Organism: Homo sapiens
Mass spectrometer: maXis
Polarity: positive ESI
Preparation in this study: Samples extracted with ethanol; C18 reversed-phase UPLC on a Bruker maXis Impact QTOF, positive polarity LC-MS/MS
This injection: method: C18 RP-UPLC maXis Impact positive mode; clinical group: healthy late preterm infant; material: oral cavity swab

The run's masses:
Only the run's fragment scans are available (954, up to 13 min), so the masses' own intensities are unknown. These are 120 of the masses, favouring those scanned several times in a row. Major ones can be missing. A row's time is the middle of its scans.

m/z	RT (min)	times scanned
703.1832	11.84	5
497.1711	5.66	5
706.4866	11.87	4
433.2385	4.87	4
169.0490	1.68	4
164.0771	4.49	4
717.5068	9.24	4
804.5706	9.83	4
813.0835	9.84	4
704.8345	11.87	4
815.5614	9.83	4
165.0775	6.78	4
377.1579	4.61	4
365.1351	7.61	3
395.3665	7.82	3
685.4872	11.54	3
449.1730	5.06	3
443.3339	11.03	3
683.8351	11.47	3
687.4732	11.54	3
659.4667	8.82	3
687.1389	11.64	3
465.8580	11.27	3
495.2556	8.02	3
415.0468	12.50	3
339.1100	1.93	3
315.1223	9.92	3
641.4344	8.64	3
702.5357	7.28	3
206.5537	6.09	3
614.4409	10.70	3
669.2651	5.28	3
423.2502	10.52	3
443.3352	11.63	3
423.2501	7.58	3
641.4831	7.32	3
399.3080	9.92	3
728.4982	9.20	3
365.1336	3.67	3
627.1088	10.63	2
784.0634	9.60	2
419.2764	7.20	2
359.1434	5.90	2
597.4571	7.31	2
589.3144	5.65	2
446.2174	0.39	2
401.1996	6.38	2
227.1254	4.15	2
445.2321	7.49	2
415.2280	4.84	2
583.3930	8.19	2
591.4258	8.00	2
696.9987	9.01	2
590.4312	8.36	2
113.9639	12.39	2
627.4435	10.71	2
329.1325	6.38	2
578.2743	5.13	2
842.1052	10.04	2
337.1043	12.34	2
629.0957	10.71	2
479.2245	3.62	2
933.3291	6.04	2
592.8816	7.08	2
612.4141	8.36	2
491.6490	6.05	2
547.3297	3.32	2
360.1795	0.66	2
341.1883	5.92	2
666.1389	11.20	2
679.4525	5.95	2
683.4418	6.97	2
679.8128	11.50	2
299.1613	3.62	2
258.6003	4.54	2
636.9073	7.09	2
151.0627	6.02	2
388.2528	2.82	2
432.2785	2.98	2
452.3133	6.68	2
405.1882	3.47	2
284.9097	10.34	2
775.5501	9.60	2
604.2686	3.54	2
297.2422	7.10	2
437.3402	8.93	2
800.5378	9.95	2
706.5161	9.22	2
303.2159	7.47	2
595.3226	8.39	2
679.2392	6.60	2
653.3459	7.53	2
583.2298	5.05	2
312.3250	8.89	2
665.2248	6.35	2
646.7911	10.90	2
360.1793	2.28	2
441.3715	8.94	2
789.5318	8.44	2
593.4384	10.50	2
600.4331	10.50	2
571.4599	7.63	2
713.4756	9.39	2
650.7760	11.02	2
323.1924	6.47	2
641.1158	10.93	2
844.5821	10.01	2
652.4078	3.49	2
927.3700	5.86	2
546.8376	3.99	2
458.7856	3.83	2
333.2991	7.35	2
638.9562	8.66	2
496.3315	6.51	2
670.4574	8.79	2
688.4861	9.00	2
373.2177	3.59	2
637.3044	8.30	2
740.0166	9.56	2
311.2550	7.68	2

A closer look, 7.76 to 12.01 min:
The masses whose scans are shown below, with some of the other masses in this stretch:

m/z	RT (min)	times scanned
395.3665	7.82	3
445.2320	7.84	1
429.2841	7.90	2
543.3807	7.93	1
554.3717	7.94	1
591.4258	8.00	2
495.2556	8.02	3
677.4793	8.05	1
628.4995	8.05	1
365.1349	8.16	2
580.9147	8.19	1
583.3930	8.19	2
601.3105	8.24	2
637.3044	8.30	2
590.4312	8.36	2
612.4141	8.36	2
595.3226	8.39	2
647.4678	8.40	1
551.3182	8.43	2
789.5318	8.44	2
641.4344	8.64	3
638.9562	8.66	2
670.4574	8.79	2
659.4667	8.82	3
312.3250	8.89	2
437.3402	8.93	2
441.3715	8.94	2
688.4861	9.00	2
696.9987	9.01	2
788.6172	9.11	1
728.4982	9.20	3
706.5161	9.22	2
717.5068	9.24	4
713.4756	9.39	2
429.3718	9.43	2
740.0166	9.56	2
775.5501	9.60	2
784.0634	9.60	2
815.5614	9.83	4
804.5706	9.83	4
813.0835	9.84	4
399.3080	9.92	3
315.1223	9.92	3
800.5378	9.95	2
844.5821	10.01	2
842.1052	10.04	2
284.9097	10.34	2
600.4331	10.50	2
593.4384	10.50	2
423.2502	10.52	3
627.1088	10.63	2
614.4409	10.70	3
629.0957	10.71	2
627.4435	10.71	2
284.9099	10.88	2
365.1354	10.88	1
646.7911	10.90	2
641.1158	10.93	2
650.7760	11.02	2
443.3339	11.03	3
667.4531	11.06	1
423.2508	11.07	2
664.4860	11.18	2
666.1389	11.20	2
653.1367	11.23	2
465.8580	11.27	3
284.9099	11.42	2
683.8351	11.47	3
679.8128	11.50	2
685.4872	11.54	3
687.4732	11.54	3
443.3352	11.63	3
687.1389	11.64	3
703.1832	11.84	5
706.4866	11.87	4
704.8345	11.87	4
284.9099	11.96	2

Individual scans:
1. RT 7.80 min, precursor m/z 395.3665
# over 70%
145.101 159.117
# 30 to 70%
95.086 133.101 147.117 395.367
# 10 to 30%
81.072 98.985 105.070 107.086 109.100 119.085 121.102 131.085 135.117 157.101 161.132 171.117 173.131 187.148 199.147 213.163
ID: Ion formula probably C29H47+. Estimated probability 0.88. Likely class: Steroids and steroid derivatives.
Assigned peaks: 81.072 = C6H9+ | 95.086 = C7H11+ | 105.070 = C8H9+ | 107.086 = C8H11+ | 109.100 = C8H13+ | 119.085 = C9H11+ | 121.102 = C9H13+ | 131.085 = C10H11+ | 133.101 = C10H13+ | 135.117 = C10H15+ | 145.101 = C11H13+ | 147.117 = C11H15+ | 157.101 = C12H13+ | 159.117 = C12H15+ | 161.132 = C12H17+ | 171.117 = C13H15+ | 173.131 = C13H17+ | 187.148 = C14H19+ | 199.147 = C15H19+ | 213.163 = C16H21+ | 395.367 = precursor
Candidates, with the chance of each: Ikshusterol, CCC(CCC(C)C1CCC2C3C(O)C=C4CC(O)CCC4(C)C3CCC12C)C(C)C as [M+H-2H2O]+: 19% | Stigmast-4-ene-3,6-diol, CCC(CCC(C)C1CCC2C3CC(O)C4=CC(O)CCC4(C)C3CCC12C)C(C)C as [M+H-2H2O]+: 4% | CCC(CCC(C)C1CCC2C3C=CC4=CC=CCC4(C)C3CCC12C)C(C)C as [M+H]+: 4% | something else: 73%

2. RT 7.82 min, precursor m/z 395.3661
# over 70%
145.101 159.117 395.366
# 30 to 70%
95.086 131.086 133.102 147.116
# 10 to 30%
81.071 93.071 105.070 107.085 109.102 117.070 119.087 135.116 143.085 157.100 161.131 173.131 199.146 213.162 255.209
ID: Ion formula probably C29H47+. Estimated probability 0.88. Likely class: Steroids and steroid derivatives.
Assigned peaks: 81.071 = C6H9+ | 93.071 = C7H9+ | 95.086 = C7H11+ | 105.070 = C8H9+ | 107.085 = C8H11+ | 109.102 = C8H13+ | 117.070 = C9H9+ | 119.087 = C9H11+ | 131.086 = C10H11+ | 133.102 = C10H13+ | 135.116 = C10H15+ | 143.085 = C11H11+ | 145.101 = C11H13+ | 147.116 = C11H15+ | 157.100 = C12H13+ | 159.117 = C12H15+ | 161.131 = C12H17+ | 173.131 = C13H17+ | 199.146 = C15H19+ | 213.162 = C16H21+ | 255.209 = C19H27+ | 395.366 = precursor
Candidates, with the chance of each: Ikshusterol, CCC(CCC(C)C1CCC2C3C(O)C=C4CC(O)CCC4(C)C3CCC12C)C(C)C as [M+H-2H2O]+: 19% | Stigmast-4-ene-3,6-diol, CCC(CCC(C)C1CCC2C3CC(O)C4=CC(O)CCC4(C)C3CCC12C)C(C)C as [M+H-2H2O]+: 4% | CCC(CCC(C)C1CCC2C3C=CC4=CC=CCC4(C)C3CCC12C)C(C)C as [M+H]+: 4% | something else: 73%

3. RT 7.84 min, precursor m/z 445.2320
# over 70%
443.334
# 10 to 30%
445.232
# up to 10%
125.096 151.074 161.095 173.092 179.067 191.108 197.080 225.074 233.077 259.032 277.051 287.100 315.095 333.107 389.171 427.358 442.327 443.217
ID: Ion formula probably C20H39NaO7P+. Some main peaks are unassigned, so the spectrum may be mixed.

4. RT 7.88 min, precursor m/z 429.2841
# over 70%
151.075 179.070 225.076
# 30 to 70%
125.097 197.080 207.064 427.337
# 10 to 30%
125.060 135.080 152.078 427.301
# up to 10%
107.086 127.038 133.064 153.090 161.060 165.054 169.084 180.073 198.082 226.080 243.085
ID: Likely formula C23H40O7 ([M+H]+, ion C23H41O7+). A better scan would help confirm this. Estimated probability 0.78.
Assigned peaks: 107.086 = C8H11+ | 125.060 = C7H9O2+ | 125.097 = C8H13O+ | 127.038 = C6H7O3+ | 133.064 = C9H9O+ | 135.080 = C9H11O+ | 151.075 = C9H11O2+ | 153.090 = C9H13O2+ | 161.060 = C10H9O2+ | 165.054 = C9H9O3+ | 169.084 = C9H13O3+ | 179.070 = C10H11O3+ | 197.080 = C10H13O4+ | 207.064 = C11H11O4+ | 225.076 = C11H13O5+ | 243.085 = C11H15O6+

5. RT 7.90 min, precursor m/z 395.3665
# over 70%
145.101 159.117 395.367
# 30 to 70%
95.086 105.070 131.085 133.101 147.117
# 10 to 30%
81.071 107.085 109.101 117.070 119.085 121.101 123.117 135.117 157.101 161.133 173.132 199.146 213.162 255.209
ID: Ion formula probably C29H47+. Estimated probability 0.88.
Assigned peaks: 81.071 = C6H9+ | 95.086 = C7H11+ | 105.070 = C8H9+ | 107.085 = C8H11+ | 109.101 = C8H13+ | 117.070 = C9H9+ | 119.085 = C9H11+ | 121.101 = C9H13+ | 123.117 = C9H15+ | 131.085 = C10H11+ | 133.101 = C10H13+ | 135.117 = C10H15+ | 145.101 = C11H13+ | 147.117 = C11H15+ | 157.101 = C12H13+ | 159.117 = C12H15+ | 161.133 = C12H17+ | 173.132 = C13H17+ | 199.146 = C15H19+ | 213.162 = C16H21+ | 255.209 = C19H27+ | 395.367 = precursor
Candidates, with the chance of each: Ikshusterol, CCC(CCC(C)C1CCC2C3C(O)C=C4CC(O)CCC4(C)C3CCC12C)C(C)C as [M+H-2H2O]+: 19% | Stigmast-4-ene-3,6-diol, CCC(CCC(C)C1CCC2C3CC(O)C4=CC(O)CCC4(C)C3CCC12C)C(C)C as [M+H-2H2O]+: 4% | CCC(CCC(C)C1CCC2C3C=CC4=CC=CCC4(C)C3CCC12C)C(C)C as [M+H]+: 4% | something else: 73%

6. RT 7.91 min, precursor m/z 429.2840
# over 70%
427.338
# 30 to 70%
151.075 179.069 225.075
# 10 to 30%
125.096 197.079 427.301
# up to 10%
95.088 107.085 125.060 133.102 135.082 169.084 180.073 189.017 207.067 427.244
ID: Likely formula C23H40O7 ([M+H]+, ion C23H41O7+). A better scan would help confirm this. Estimated probability 0.81.
Assigned peaks: 107.085 = C8H11+ | 125.060 = C7H9O2+ | 125.096 = C8H13O+ | 133.102 = C10H13+ | 135.082 = C9H11O+ | 151.075 = C9H11O2+ | 169.084 = C9H13O3+ | 179.069 = C10H11O3+ | 197.079 = C10H13O4+ | 207.067 = C11H11O4+ | 225.075 = C11H13O5+

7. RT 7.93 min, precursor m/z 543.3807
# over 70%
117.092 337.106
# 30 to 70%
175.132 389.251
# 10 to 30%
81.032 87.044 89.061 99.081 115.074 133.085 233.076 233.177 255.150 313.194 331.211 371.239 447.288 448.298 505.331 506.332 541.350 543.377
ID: Small ions: 89.061 C4H9O2+, 87.044 C4H7O2+.

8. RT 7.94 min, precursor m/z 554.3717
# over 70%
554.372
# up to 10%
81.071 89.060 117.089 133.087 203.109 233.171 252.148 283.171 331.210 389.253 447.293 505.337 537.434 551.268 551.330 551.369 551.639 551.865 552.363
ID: Small ions: 89.060 C4H9O2+, 81.071 C6H9+. Often a marker: 89.060 (polyethylene glycol unit); isomers are possible.

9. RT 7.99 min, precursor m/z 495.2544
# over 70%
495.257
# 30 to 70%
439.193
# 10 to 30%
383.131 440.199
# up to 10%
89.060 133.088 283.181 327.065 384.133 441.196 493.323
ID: Losses from the precursor: C4H8 to 439.193. Small ions: 89.060 C4H9O2+.

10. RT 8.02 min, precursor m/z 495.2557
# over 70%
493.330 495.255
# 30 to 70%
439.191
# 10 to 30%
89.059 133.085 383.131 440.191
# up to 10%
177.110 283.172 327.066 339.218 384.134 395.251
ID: Losses from the precursor: C4H8 to 439.191. Small ions: 89.059 C4H9O2+.

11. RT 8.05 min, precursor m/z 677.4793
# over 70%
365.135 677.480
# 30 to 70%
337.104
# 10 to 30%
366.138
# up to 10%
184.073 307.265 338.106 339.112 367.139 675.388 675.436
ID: Ion formula probably C34H70NaO11+. This ion alone may not settle the call.

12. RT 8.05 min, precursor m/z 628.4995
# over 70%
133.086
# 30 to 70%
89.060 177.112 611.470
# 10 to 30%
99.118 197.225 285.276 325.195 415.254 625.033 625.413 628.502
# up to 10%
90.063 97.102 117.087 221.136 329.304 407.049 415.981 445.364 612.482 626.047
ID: Likely formula C32H66O10 ([M+NH4]+, ion C32H70NO10+). A better scan would help confirm this. Estimated probability 0.75.
Assigned peaks: 89.060 = C4H9O2+ | 97.102 = C7H13+ | 99.118 = C7H15+ | 133.086 = C6H13O3+ | 177.112 = C8H17O4+ | 197.225 = C14H29+ | 221.136 = C10H21O5+ | 285.276 = C18H37O2+ | 329.304 = C20H41O3+ | 415.254 = C18H39O10+ | 611.470 = C32H67O10+ (NH3 lost) | 628.502 = precursor
Candidates for C32H66O10 [M+NH4]+, with the chance of each: CCCCCCCCCCCCCCOCCOCCOCCOCCOCCOCCOCCOCCOCCO: 35% | CCCCCCCCOCCOCCOCCOCCOCCOCCOCCOCCOCCOCCCCCC: 4% | CCCCCCCOCCOCCOCCOCCOCCOCCOCCOCCOCCOCCCCCCC: 4% | something else: 57%

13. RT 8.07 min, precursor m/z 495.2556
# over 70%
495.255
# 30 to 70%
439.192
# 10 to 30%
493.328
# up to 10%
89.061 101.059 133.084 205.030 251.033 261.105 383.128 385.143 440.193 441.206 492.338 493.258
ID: Losses from the precursor: C4H8 to 439.192. Small ions: 89.061 C4H9O2+.

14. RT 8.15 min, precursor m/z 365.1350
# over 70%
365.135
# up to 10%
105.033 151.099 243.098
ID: Likely formula C20H22O5 ([M+Na]+, ion C20H22NaO5+). Estimated probability 0.88. Likely class: Benzene and substituted derivatives. A better scan would help confirm this.
Assigned peaks: 243.098 = C13H16NaO3+ | 365.135 = precursor
Candidates for C20H22O5 [M+Na]+, with the chance of each: Di(propylene glycol) dibenzoate, CC(COCC(C)OC(=O)c1ccccc1)OC(=O)c1ccccc1: 18% | 2-(2-benzoyloxypropoxy)propyl benzoate, CC(COC(=O)c1ccccc1)OCC(C)OC(=O)c1ccccc1: 14% | 1-(1-benzoyloxypropoxy)propyl benzoate, CCC(OC(=O)c1ccccc1)OC(CC)OC(=O)c1ccccc1: 6% | 3-(3-benzoyloxypropoxy)propyl benzoate, O=C(OCCCOCCCOC(=O)c1ccccc1)c1ccccc1: 3% | something else: 59%

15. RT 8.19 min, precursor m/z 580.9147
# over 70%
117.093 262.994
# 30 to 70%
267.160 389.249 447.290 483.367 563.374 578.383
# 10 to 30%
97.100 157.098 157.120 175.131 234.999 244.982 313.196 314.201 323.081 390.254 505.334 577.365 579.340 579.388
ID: Small ions: 117.093 C6H13O2+, 97.100 C7H13+.

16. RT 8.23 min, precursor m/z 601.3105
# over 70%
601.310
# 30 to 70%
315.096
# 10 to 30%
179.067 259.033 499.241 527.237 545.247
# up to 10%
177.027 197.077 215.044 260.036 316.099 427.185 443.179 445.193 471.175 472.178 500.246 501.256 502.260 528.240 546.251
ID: Likely formula C28H51O10P ([M+Na]+, ion C28H51NaO10P+). Estimated probability 0.85.
Assigned peaks: 177.027 = C4H11NaO4P+ | 179.067 = C8H12NaO3+ | 427.185 = C19H33NaO7P+ | 443.179 = C19H33NaO8P+ | 471.175 = C20H33NaO9P+ | 527.237 = C24H41NaO9P+ (C4H10O lost) | 545.247 = C24H43NaO10P+ (C4H8 lost) | 601.310 = precursor

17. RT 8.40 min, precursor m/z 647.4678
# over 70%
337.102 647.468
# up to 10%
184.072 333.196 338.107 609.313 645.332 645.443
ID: Ranked ion formulas (unconfirmed): C42H63O5+, score 0.17; C35H68O8P+, score 0.14.

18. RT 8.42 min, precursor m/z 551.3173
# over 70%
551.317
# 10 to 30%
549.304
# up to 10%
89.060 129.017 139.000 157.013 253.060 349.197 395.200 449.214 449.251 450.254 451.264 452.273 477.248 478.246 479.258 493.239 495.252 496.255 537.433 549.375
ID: Losses from the precursor: C4H8 to 495.252. Small ions: 89.060 C4H9O2+.

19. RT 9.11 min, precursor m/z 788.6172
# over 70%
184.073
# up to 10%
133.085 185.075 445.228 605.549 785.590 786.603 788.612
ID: [M+H]+ of PC 36:1, C44H86NO8P (rule-based lipid annotation).
Assigned peaks: 184.073 = C5H15NO4P+ | 788.612 = precursor

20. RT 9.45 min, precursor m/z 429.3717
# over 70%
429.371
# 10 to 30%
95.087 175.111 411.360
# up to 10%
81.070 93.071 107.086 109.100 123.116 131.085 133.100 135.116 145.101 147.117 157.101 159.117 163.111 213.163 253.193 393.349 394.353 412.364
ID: Level 3: related to the [M+H]+ ion of 7-Oxocholesterol, CC(C)CCCC(C)C1CCC2C3C(=O)C=C4CC(O)CCC4(C)C3CCC12C, with +C2H4 (+28.0313 Da). 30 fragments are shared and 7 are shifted. So [M+H]+ of C29H48O2. The link is tentative.
Assigned peaks: 81.070 = C6H9+ | 93.071 = C7H9+ | 95.087 = C7H11+ | 107.086 = C8H11+ | 109.100 = C8H13+ | 123.116 = C9H15+ | 131.085 = C10H11+ | 133.100 = C10H13+ | 135.116 = C10H15+ | 145.101 = C11H13+ | 147.117 = C11H15+ | 157.101 = C12H13+ | 159.117 = C12H15+ | 163.111 = C11H15O+ | 175.111 = C12H15O+ | 213.163 = C16H21+ | 393.349 = C29H45+ (2 H2O lost) | 411.360 = C29H47O+ (H2O lost) | 429.371 = precursor

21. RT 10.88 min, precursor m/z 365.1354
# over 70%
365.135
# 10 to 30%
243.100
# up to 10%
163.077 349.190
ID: Ion formula C20H22NaO5+; adduct and structure open. A better scan would help confirm this. Estimated probability 0.92.
Assigned peaks: 163.077 = C10H11O2+ | 365.135 = precursor

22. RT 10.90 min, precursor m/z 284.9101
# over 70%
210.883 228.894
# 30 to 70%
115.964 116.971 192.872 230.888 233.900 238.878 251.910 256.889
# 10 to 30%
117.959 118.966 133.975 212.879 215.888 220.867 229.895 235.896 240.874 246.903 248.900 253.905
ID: Likely inorganic or metal-containing ion. Estimated probability 0.80.

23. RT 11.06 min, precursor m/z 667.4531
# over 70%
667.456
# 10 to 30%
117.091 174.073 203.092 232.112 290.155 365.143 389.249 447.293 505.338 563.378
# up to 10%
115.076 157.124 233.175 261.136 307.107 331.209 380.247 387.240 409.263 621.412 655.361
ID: Losses from the precursor: C2H6O to 621.412. Small ions: 157.124 C9H17O2+.

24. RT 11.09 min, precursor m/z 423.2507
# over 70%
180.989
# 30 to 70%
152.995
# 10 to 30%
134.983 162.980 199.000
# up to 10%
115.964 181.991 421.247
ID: [M+H]+ of C20H39O7P; best candidate, uncertain: dibutyl 2-dibutoxyphosphorylbutanedioate, CCCCOC(=O)CC(C(=O)OCCCC)P(=O)(OCCCC)OCCCC. A better scan would help confirm this. Estimated probability 0.58.
Assigned peaks: 134.983 = C3H4O4P+ | 152.995 = C3H6O5P+ | 162.980 = C4H4O5P+ | 180.989 = C4H6O6P+
Candidates for C20H39O7P [M+H]+, with the chance of each: dibutyl 2-dibutoxyphosphorylbutanedioate, CCCCOC(=O)CC(C(=O)OCCCC)P(=O)(OCCCC)OCCCC: 58% | something else: 42%

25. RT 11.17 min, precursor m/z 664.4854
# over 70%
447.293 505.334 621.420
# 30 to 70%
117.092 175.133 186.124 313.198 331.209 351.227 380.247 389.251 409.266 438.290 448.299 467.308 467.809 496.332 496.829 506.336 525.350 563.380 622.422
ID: Ion formula probably C35H71NO8P+. This ion alone may not settle the call.

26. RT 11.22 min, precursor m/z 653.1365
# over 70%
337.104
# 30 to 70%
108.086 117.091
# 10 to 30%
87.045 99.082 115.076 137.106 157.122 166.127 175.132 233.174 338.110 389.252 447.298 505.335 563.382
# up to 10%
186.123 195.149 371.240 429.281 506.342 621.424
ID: Small ions: 99.082 C6H11O+, 87.045 C4H7O2+.

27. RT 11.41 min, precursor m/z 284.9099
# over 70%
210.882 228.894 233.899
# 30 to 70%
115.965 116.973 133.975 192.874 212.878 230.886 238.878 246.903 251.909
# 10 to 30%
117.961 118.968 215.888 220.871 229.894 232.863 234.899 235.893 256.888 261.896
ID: Likely inorganic or metal-containing ion. Estimated probability 0.80.

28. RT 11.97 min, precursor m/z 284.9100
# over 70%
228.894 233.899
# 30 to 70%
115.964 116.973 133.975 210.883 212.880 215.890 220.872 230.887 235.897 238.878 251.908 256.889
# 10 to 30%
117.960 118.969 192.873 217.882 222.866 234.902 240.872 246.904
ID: Likely inorganic or metal-containing ion. Estimated probability 0.80.

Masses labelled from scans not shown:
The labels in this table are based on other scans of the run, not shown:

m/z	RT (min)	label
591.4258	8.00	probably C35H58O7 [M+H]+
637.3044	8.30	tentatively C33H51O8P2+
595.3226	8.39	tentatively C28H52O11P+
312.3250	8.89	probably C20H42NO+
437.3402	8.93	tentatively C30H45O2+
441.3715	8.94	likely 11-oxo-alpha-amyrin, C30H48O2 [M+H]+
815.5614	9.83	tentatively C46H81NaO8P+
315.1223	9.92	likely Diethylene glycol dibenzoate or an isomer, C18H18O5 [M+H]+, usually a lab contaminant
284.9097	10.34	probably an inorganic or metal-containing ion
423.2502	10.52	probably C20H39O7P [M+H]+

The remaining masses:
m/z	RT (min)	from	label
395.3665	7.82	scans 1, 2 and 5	tentatively C29H47+
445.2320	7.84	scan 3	tentatively C20H39NaO7P+ (the spectrum may be mixed)
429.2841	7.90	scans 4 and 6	probably C23H40O7 [M+H]+
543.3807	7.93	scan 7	no label
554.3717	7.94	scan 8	no label
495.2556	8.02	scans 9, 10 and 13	no label
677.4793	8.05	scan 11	tentatively C34H70NaO11+
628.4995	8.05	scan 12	probably C32H66O10 [M+NH4]+
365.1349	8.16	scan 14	probably C20H22O5 [M+Na]+
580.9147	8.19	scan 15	no label
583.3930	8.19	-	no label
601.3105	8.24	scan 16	probably C28H51O10P [M+Na]+
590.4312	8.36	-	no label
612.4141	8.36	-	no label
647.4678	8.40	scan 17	no label
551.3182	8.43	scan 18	no label
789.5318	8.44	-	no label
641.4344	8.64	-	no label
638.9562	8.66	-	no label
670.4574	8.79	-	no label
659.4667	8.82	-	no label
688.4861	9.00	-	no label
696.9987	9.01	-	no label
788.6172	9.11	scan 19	PC 36:1, C44H86NO8P [M+H]+
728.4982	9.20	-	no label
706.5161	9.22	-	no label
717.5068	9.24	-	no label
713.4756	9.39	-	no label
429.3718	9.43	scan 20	probably C29H48O2 [M+H]+
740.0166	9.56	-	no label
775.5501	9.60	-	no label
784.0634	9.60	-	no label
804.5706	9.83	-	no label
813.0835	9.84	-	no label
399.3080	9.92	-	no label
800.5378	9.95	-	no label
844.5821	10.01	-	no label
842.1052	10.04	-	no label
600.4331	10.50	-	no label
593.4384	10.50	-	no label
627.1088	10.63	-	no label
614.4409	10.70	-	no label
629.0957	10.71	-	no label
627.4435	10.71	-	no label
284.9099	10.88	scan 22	probably an inorganic or metal-containing ion
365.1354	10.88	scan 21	probably C20H22NaO5+
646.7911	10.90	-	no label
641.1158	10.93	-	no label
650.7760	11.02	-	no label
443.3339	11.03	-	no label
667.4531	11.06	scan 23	no label
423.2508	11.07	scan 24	tentatively dibutyl 2-dibutoxyphosphorylbutanedioate, C20H39O7P [M+H]+, usually a lab contaminant
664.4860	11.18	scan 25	tentatively C35H71NO8P+
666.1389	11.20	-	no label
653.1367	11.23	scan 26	no label
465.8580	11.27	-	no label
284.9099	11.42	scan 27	probably an inorganic or metal-containing ion
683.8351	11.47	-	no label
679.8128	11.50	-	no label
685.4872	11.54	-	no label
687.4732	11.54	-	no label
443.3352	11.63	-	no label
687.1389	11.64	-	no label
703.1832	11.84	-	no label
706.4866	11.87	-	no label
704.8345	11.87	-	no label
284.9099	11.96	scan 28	probably an inorganic or metal-containing ion